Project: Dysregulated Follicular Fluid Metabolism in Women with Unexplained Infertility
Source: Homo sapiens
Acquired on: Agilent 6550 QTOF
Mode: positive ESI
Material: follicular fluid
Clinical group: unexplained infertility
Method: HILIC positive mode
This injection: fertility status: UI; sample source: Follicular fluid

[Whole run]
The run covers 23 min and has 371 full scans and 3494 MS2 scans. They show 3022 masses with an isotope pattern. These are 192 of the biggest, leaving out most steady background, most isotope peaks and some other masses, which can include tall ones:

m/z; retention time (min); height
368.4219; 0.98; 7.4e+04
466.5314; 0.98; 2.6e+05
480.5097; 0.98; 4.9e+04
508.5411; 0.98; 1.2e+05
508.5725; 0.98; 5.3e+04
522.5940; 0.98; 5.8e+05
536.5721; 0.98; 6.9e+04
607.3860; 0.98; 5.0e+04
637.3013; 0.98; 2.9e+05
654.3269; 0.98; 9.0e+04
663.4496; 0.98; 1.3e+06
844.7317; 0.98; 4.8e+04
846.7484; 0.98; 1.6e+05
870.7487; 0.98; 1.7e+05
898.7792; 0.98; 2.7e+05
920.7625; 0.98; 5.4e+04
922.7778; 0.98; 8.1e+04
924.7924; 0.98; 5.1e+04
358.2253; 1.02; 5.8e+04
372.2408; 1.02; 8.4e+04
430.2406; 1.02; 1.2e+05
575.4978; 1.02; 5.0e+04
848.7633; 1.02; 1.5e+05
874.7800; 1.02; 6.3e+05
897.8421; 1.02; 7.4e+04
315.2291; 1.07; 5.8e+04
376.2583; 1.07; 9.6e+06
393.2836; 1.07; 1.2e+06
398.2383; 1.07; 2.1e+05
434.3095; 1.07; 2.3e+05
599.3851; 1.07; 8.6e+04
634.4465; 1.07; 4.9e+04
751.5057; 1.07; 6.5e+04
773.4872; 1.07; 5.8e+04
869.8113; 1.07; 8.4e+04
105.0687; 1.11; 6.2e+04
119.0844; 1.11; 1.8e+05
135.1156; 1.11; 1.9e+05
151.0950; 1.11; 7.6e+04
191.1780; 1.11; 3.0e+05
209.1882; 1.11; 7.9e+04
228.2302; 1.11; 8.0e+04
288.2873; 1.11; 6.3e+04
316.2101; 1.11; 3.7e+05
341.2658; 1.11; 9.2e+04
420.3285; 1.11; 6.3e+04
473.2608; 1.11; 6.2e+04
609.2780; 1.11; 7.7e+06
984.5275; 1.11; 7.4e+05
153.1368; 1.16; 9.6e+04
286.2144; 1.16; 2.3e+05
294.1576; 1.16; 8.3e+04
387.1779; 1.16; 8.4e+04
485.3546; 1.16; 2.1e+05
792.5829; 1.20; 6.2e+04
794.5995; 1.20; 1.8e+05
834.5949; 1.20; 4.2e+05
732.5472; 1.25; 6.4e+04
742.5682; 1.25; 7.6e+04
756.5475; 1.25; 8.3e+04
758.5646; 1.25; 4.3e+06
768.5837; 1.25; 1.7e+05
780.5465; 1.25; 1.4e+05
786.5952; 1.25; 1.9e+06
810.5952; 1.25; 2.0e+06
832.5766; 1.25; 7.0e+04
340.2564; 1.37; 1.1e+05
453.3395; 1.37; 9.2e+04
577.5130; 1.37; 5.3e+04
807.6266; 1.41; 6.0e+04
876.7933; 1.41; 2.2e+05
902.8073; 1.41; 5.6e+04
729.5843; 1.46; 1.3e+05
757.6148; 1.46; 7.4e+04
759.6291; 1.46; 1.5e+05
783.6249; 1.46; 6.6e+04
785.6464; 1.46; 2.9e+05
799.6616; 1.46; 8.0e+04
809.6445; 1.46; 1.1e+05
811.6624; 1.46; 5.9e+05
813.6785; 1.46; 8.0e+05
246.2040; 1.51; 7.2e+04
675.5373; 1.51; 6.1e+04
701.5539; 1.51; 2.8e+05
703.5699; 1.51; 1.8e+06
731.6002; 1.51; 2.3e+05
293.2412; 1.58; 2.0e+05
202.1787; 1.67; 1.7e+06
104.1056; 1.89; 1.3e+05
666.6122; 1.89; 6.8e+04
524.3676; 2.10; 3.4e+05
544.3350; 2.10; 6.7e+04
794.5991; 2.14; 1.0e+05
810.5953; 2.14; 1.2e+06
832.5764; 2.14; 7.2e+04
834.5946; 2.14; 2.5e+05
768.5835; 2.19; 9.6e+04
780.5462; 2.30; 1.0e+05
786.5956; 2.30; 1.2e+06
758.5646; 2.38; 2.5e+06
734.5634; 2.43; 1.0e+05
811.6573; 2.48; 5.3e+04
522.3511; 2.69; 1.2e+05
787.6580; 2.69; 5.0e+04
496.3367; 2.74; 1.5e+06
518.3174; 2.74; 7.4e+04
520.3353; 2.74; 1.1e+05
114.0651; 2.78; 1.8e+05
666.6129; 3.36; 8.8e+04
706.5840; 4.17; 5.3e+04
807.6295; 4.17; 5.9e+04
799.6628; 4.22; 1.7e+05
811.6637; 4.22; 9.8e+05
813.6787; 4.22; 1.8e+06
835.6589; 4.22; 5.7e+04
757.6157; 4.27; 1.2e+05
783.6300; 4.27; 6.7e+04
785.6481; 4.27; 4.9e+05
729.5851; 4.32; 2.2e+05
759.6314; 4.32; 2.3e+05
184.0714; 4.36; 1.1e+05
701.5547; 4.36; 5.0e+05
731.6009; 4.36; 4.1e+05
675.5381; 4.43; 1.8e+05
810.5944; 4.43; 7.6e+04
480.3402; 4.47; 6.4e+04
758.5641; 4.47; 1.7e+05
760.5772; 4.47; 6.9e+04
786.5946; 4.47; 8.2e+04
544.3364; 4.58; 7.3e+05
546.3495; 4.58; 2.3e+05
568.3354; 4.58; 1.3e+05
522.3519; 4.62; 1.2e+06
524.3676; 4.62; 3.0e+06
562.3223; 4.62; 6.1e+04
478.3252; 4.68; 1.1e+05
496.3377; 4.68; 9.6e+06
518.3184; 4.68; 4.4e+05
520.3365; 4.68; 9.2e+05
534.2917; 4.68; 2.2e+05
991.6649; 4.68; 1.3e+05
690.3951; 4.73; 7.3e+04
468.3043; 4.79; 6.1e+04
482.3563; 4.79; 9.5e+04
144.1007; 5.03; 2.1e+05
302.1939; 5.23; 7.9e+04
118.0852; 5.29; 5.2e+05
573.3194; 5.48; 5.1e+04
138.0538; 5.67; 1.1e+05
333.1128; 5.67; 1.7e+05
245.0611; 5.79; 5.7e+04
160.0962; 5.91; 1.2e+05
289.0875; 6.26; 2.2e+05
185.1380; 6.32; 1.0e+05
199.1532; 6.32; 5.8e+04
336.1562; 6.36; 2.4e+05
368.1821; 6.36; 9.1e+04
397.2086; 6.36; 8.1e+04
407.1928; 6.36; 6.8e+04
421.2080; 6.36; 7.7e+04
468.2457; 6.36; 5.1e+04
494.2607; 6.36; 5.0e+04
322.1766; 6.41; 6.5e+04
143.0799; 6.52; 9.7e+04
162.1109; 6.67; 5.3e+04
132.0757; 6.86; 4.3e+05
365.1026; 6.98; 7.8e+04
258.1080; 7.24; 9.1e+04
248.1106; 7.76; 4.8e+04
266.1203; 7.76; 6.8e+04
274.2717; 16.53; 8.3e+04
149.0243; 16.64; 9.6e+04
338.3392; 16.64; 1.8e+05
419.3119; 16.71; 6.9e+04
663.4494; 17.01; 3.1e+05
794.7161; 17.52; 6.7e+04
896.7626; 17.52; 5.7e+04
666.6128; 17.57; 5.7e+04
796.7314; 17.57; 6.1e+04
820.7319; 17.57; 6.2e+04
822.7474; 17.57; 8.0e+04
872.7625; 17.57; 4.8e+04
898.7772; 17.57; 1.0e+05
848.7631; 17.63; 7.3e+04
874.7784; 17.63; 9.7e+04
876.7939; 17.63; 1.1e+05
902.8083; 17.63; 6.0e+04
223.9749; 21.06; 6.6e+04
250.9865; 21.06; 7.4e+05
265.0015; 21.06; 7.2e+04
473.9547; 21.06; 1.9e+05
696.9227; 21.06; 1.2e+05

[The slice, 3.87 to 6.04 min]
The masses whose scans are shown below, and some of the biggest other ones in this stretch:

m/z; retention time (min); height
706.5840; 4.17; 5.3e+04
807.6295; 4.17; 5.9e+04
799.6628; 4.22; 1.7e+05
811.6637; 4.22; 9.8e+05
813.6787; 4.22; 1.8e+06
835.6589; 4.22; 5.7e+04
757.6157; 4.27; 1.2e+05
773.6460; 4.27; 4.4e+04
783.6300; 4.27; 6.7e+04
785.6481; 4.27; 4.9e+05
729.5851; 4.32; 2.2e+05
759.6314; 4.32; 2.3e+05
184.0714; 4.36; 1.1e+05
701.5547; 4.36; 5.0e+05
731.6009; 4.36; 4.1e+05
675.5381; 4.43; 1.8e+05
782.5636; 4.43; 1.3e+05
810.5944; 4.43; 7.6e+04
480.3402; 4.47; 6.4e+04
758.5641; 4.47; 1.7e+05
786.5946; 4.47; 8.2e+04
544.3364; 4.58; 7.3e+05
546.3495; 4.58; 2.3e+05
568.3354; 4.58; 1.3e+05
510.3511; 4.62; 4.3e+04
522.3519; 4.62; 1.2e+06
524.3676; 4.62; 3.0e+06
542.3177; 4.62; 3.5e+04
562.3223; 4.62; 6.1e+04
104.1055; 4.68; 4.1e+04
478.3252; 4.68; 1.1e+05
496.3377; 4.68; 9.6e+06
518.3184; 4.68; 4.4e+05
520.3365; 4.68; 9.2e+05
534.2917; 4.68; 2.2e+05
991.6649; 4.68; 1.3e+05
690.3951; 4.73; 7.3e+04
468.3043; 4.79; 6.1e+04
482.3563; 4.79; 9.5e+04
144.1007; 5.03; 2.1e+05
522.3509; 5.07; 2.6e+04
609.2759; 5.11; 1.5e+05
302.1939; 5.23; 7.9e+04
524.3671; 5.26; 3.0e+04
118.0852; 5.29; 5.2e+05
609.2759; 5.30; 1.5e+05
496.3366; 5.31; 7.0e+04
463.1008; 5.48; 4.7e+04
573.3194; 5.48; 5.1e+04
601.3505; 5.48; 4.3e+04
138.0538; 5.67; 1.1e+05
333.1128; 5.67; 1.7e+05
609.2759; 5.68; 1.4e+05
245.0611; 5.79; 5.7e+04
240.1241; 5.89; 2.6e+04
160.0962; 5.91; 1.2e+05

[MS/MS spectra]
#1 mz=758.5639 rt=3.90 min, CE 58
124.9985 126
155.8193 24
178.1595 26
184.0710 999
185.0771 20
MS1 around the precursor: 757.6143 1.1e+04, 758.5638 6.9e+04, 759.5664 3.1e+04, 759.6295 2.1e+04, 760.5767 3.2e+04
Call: phosphatidylcholine; PC 34:2; C42H80NO8P; [M+H]+.
Peak formulas, by exact mass: 124.9985: C2H6O4P+ | 184.0710: C5H15NO4P+

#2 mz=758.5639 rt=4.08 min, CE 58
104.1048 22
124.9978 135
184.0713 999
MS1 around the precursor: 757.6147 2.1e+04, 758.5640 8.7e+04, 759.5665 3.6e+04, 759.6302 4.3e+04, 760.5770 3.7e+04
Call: Level 3: PC 34:2 | C42H80NO8P | [M+H]+.
Peak formulas, by exact mass: 124.9978: C2H6O4P+ | 184.0713: C5H15NO4P+

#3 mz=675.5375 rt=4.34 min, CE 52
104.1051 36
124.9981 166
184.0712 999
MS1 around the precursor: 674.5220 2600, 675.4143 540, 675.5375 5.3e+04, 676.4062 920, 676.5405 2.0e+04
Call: C37H76N2O6P+; most likely C37H75N2O6P as [M+H]+. No structure assigned. Confidence 0.96.
Peak formulas, by exact mass: 124.9981: C2H6O4P+ | 184.0712: C5H15NO4P+

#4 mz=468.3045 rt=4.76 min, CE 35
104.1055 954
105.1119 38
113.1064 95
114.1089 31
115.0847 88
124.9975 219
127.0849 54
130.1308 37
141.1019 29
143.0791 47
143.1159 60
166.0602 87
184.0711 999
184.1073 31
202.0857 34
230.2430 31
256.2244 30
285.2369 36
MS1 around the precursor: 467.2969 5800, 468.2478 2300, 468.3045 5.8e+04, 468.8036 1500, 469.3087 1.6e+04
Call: lysophosphatidylcholine; LPC 14:0; C22H46NO7P; [M+H]+. Branching and the place of the chain on the backbone are not determined.
Peak formulas, by exact mass: 104.1055: C5H14NO+ | 124.9975: C2H6O4P+ | 166.0602: C5H13NO3P+ | 184.0711: C5H15NO4P+

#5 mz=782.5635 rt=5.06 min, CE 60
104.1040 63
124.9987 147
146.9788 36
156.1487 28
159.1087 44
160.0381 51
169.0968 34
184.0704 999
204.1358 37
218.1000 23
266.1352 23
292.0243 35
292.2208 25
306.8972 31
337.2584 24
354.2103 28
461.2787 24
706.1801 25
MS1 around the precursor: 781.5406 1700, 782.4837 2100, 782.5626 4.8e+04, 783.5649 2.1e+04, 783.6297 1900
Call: Lipid PC 36:4 (C44H80NO8P, [M+H]+); chains and positions are not fixed. Confidence 0.95.
Peak formulas, by exact mass: 124.9987: C2H6O4P+ | 160.0381: C9H6NO2+ | 184.0704: C5H15NO4P+

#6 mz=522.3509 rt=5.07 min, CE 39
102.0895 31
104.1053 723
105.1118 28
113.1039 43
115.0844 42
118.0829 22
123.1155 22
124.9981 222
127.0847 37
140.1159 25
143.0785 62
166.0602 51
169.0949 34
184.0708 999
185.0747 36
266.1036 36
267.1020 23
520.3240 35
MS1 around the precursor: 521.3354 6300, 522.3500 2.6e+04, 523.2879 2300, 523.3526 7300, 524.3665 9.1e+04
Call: lysophosphatidylcholine; LPC 18:1; C26H52NO7P; [M+H]+.
Peak formulas, by exact mass: 104.1053: C5H14NO+ | 124.9981: C2H6O4P+ | 166.0602: C5H13NO3P+ | 184.0708: C5H15NO4P+

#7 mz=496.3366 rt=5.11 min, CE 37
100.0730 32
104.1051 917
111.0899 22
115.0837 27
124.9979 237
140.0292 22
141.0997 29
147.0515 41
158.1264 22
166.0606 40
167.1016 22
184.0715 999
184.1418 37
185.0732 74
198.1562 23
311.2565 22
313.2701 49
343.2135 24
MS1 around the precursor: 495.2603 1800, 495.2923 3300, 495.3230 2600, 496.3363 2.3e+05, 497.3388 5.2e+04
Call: [M+H]+ of LPC 16:0, C24H50NO7P (rule-based lipid annotation).
Peak formulas, by exact mass: 104.1051: C5H14NO+ | 124.9979: C2H6O4P+ | 184.0715: C5H15NO4P+ | 313.2701: C19H37O3+

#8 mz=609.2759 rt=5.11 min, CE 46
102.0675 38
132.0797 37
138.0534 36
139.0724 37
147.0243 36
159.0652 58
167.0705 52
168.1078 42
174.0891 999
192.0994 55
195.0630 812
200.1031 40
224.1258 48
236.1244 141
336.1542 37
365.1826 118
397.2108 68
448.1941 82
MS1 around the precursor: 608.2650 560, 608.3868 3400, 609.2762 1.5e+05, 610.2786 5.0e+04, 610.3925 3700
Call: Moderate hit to Reserpine, COC(=O)C1C2CC3c4[nH]c5cc(OC)ccc5c4CCN3CC2CC(OC(=O)c2cc(OC)c(OC)c(OC)c2)C1OC; C33H40N2O9 as [M+H]+. The formula is firmer than the structure. (Alkaloids and derivatives > Yohimbine alkaloids).
Peak formulas, by exact mass: 132.0797: C9H10N+ | 174.0891: C11H12NO+ | 192.0994: C11H14NO2+ | 195.0630: C10H11O4+ | 224.1258: C12H18NO3+ | 365.1826: C22H25N2O3+ | 397.2108: C28H29O2+

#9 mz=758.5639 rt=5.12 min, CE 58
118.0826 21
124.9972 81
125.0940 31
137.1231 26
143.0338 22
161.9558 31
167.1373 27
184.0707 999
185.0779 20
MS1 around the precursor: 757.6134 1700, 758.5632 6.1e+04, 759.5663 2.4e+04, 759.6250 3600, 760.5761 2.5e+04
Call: Lipid: PC 34:2 (C42H80NO8P, [M+H]+).
Peak formulas, by exact mass: 184.0707: C5H15NO4P+

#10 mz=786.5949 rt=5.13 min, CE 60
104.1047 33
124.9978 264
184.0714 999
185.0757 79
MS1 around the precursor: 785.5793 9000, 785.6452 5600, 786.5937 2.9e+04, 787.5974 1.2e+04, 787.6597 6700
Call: [M+H]+ of PC 36:2, C44H84NO8P (rule-based lipid annotation).
Peak formulas, by exact mass: 124.9978: C2H6O4P+ | 184.0714: C5H15NO4P+

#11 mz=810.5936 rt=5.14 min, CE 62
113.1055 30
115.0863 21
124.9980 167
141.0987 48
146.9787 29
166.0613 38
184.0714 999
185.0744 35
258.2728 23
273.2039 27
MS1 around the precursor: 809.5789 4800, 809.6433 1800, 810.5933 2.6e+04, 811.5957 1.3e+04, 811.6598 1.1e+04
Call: C46H85NO8P+; most likely C46H84NO8P as [M+H]+. No structure assigned. Confidence 0.91. Class: Glycerophospholipids.
Peak formulas, by exact mass: 124.9980: C2H6O4P+ | 184.0714: C5H15NO4P+

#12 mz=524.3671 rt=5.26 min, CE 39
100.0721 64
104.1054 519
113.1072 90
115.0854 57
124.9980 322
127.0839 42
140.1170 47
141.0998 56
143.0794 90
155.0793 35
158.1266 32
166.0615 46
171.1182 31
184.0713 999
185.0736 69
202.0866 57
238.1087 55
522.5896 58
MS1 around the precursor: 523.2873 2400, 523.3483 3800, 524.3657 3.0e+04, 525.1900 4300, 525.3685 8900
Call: lysophosphatidylcholine; LPC 18:0; C26H54NO7P; [M+H]+. The spectrum gives chain length, not branching or attachment site.
Peak formulas, by exact mass: 104.1054: C5H14NO+ | 124.9980: C2H6O4P+ | 166.0615: C5H13NO3P+ | 184.0713: C5H15NO4P+

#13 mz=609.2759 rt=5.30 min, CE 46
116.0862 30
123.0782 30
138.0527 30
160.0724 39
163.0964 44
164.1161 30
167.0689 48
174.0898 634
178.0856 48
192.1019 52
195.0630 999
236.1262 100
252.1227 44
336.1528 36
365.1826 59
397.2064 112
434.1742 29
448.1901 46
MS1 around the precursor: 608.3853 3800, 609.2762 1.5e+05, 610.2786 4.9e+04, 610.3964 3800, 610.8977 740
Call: [M+H]+ of C33H40N2O9: Reserpine, COC(=O)C1C2CC3c4[nH]c5cc(OC)ccc5c4CCN3CC2CC(OC(=O)c2cc(OC)c(OC)c(OC)c2)C1OC, or an isomer much like it. Confidence 0.96. Class: Corynanthean-type alkaloids.
Peak formulas, by exact mass: 167.0689: C9H11O3+ | 174.0898: C11H12NO+ | 195.0630: C10H11O4+ | 236.1262: C13H18NO3+ | 365.1826: C22H25N2O3+
Possible structures for C33H40N2O9 [M+H]+ (probability): 45% Reserpine, COC(=O)C1C2CC3c4[nH]c5cc(OC)ccc5c4CCN3CC2CC(OC(=O)c2cc(OC)c(OC)c(OC)c2)C1OC | 9% Methoserpidine, COC(=O)C1C2CC3c4[nH]c5ccc(OC)cc5c4CCN3CC2CC(OC(=O)c2cc(OC)c(OC)c(OC)c2)C1OC | 46% other

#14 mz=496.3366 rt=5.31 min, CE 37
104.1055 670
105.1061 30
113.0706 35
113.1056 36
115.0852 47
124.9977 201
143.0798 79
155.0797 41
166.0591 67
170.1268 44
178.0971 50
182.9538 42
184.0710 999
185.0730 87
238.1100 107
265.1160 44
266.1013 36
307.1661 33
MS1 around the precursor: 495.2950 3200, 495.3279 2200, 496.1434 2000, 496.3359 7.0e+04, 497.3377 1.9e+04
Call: LPC 16:0, C24H50NO7P, [M+H]+; lysophosphatidylcholine by its class-specific fragments.
Peak formulas, by exact mass: 104.1055: C5H14NO+ | 124.9977: C2H6O4P+ | 184.0710: C5H15NO4P+ | 265.1160: C11H22O5P+

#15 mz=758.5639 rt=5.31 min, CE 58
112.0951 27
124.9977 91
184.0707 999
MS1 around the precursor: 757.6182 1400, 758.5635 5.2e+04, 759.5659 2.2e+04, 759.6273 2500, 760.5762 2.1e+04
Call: phosphatidylcholine; PC 34:2; C42H80NO8P; [M+H]+.
Peak formulas, by exact mass: 124.9977: C2H6O4P+ | 184.0707: C5H15NO4P+

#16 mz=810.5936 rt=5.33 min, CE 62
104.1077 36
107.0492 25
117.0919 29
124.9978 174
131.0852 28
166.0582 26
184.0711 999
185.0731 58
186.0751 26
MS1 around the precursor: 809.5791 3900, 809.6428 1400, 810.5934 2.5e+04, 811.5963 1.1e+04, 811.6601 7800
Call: Level 3: PC 38:4 | C46H84NO8P | [M+H]+.
Peak formulas, by exact mass: 124.9978: C2H6O4P+ | 184.0711: C5H15NO4P+

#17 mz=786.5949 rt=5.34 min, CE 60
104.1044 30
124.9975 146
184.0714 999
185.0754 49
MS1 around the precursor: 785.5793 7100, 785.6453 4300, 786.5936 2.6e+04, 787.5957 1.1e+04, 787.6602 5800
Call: Lipid: PC 36:2 (C44H84NO8P, [M+H]+).
Peak formulas, by exact mass: 124.9975: C2H6O4P+ | 184.0714: C5H15NO4P+

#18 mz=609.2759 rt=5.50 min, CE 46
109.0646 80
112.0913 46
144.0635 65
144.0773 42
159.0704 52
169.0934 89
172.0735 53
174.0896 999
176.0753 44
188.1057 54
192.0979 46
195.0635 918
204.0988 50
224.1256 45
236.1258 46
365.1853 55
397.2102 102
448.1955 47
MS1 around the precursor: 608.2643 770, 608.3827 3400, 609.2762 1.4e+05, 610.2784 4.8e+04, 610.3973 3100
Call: Tentative: Reserpine (C33H40N2O9, [M+H]+), COC(=O)C1C2CC3c4[nH]c5cc(OC)ccc5c4CCN3CC2CC(OC(=O)c2cc(OC)c(OC)c(OC)c2)C1OC, or a close isomer. Belongs to Alkaloids and derivatives / Yohimbine alkaloids.
Peak formulas, by exact mass: 172.0735: C11H10NO+ | 174.0896: C11H12NO+ | 188.1057: C12H14NO+ | 195.0635: C10H11O4+ | 204.0988: C12H14NO2+ | 224.1256: C12H18NO3+ | 236.1258: C13H18NO3+ | 365.1853: C27H25O+

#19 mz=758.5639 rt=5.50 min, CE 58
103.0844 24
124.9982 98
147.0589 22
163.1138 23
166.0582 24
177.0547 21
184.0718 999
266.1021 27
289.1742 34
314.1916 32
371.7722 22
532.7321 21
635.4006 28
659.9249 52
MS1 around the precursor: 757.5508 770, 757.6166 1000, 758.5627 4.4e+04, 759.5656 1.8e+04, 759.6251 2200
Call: Level 3: PC 34:2 | C42H80NO8P | [M+H]+.
Peak formulas, by exact mass: 124.9982: C2H6O4P+ | 184.0718: C5H15NO4P+

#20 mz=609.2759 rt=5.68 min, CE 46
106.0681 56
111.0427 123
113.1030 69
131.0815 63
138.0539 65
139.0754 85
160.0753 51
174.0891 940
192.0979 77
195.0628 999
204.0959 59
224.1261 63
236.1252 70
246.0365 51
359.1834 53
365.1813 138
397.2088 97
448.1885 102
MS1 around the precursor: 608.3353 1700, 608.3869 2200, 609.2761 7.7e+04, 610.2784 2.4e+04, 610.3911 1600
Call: Tentative: Reserpine (C33H40N2O9, [M+H]+), COC(=O)C1C2CC3c4[nH]c5cc(OC)ccc5c4CCN3CC2CC(OC(=O)c2cc(OC)c(OC)c(OC)c2)C1OC, or a close isomer. Belongs to Alkaloids and derivatives > Yohimbine alkaloids.
Peak formulas, by exact mass: 111.0427: C6H7O2+ | 174.0891: C11H12NO+ | 195.0628: C10H11O4+ | 224.1261: C12H18NO3+ | 236.1252: C13H18NO3+ | 365.1813: C22H25N2O3+ | 397.2088: C23H29N2O4+

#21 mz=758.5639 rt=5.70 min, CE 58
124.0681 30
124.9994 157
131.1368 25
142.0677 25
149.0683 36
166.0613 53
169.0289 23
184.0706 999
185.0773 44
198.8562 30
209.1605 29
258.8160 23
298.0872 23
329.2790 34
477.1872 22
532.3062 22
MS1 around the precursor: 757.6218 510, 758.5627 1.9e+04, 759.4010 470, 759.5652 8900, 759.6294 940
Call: phosphatidylcholine; PC 34:2; C42H80NO8P; [M+H]+.
Peak formulas, by exact mass: 124.9994: C2H6O4P+ | 166.0613: C5H13NO3P+ | 184.0706: C5H15NO4P+

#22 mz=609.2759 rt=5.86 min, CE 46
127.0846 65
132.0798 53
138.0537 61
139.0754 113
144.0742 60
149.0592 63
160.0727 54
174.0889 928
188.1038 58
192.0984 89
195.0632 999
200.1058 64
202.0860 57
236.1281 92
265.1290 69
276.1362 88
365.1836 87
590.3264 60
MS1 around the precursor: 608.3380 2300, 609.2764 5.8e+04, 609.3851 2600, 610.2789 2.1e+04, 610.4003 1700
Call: [M+H]+ of C33H40N2O9: Reserpine, COC(=O)C1C2CC3c4[nH]c5cc(OC)ccc5c4CCN3CC2CC(OC(=O)c2cc(OC)c(OC)c(OC)c2)C1OC, or an isomer much like it. Confidence 0.95. Class: Corynanthean-type alkaloids.
Peak formulas, by exact mass: 127.0846: C6H11N2O+ | 132.0798: C9H10N+ | 138.0537: C7H8NO2+ | 174.0889: C11H12NO+ | 195.0632: C10H11O4+ | 276.1362: C19H18NO+
Possible structures for C33H40N2O9 [M+H]+ (probability): 44% Reserpine, COC(=O)C1C2CC3c4[nH]c5cc(OC)ccc5c4CCN3CC2CC(OC(=O)c2cc(OC)c(OC)c(OC)c2)C1OC | 9% Methoserpidine, COC(=O)C1C2CC3c4[nH]c5ccc(OC)cc5c4CCN3CC2CC(OC(=O)c2cc(OC)c(OC)c(OC)c2)C1OC | 47% other

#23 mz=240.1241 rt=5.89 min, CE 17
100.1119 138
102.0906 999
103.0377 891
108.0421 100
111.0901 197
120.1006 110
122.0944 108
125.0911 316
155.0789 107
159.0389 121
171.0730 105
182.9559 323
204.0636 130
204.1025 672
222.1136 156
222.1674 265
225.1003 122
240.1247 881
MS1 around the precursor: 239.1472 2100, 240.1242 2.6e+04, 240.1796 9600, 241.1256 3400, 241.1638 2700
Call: Mass differences fit H2O to 222.1136, 2 H2O to 204.1025. Fragments with one fitting formula: 120.1006 C5H14NO2+, 111.0901 C6H11N2+, 102.0906 C5H12NO+. Formula candidates: C9H22NO4S+, score 0.16. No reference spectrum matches.

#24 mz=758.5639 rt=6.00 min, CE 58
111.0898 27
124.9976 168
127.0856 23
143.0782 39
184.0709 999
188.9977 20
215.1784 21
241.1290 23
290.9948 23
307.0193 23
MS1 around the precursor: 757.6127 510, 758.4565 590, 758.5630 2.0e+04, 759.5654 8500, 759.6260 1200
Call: Fragments are those of a phosphatidylcholine. Mass fits PC 34:2, C42H80NO8P, as [M+H]+. Only the total of carbons and double bonds is known.
Peak formulas, by exact mass: 124.9976: C2H6O4P+ | 184.0709: C5H15NO4P+

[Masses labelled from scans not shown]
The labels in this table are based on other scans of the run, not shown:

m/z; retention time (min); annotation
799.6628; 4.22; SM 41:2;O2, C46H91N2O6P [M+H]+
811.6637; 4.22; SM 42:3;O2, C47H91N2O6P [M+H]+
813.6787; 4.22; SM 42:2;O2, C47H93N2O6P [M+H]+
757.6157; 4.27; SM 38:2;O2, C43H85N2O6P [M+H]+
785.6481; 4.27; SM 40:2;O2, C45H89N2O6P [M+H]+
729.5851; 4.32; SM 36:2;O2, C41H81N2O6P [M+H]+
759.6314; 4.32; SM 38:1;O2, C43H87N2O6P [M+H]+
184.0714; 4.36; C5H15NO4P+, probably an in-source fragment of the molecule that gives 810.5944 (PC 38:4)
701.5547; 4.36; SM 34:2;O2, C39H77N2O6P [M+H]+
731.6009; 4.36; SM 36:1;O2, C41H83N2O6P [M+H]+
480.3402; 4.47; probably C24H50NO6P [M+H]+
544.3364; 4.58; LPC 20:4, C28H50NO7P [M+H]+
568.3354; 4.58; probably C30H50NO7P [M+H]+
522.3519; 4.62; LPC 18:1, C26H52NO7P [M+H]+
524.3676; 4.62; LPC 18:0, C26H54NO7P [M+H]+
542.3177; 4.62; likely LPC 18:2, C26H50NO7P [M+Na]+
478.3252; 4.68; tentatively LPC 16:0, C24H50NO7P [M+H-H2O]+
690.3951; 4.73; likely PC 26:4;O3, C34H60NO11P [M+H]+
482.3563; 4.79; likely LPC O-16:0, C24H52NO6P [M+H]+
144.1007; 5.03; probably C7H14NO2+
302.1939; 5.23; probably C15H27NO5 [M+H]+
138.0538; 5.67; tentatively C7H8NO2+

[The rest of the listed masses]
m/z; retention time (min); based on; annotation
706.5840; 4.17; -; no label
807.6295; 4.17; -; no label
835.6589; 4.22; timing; probably [M+Na]+ of the molecule that gives 813.6787 (SM 42:2;O2)
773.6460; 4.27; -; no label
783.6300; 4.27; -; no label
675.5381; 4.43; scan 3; probably C37H75N2O6P [M+H]+
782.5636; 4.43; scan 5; PC 36:4, C44H80NO8P [M+H]+
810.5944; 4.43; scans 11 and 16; PC 38:4, C46H84NO8P [M+H]+
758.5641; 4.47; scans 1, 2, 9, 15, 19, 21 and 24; PC 34:2, C42H80NO8P [M+H]+
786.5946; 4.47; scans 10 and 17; PC 36:2, C44H84NO8P [M+H]+
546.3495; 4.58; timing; probably [M+Na]+ of the molecule that gives 524.3676 (LPC 18:0)
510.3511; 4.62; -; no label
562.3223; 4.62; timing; probably [M+K]+ of the molecule that gives 524.3676 (LPC 18:0)
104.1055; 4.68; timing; probably an in-source fragment of the molecule that gives 496.3377 (LPC 16:0)
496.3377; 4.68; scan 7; LPC 16:0, C24H50NO7P [M+H]+
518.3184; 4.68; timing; probably [M+Na]+ of the molecule that gives 496.3377 (LPC 16:0)
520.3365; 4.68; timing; probably [M+H]+ of the molecule that gives 542.3177 (likely LPC 18:2)
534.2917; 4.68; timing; probably [M+K]+ of the molecule that gives 496.3377 (LPC 16:0)
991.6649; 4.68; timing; probably [2M+H]+ of the molecule that gives 496.3377 (LPC 16:0)
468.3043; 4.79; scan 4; LPC 14:0, C22H46NO7P [M+H]+
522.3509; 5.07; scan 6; LPC 18:1, C26H52NO7P [M+H]+
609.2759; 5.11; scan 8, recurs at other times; tentatively Reserpine or an isomer, C33H40N2O9 [M+H]+, often an added standard (perhaps background, or a peak's tail)
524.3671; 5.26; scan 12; LPC 18:0, C26H54NO7P [M+H]+
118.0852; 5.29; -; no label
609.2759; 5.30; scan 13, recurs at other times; Reserpine or an isomer, C33H40N2O9 [M+H]+, often an added standard (perhaps background, or a peak's tail)
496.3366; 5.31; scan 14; LPC 16:0, C24H50NO7P [M+H]+
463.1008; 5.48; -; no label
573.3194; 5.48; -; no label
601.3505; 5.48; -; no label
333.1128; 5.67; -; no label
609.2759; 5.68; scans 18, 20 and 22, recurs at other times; Reserpine or an isomer, C33H40N2O9 [M+H]+, often an added standard (perhaps background, or a peak's tail)
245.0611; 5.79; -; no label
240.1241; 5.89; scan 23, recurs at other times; no label (perhaps background, or a peak's tail)
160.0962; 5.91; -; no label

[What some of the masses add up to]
- At 4.22 min, 2 masses probably come from one molecule, SM 42:2;O2 (C47H93N2O6P): 813.6787 [M+H]+ and 835.6589 [M+Na]+.
- At 4.43 min, 2 masses probably come from one molecule, PC 38:4 (C46H84NO8P): 810.5944 [M+H]+ and 184.0714 fragment.
- At 4.62 min, 3 masses probably come from one molecule, LPC 18:0 (C26H54NO7P): 524.3676 [M+H]+, 546.3495 [M+Na]+ and 562.3223 [M+K]+.
- At 4.62 min, 2 masses probably come from one molecule, likely LPC 18:2 (C26H50NO7P): 542.3177 [M+Na]+ and 520.3365 [M+H]+.
- At 4.68 min, 5 masses probably come from one molecule, LPC 16:0 (C24H50NO7P): 496.3377 [M+H]+, 518.3184 [M+Na]+, 534.2917 [M+K]+, 991.6649 [2M+H]+ and 104.1055 fragment.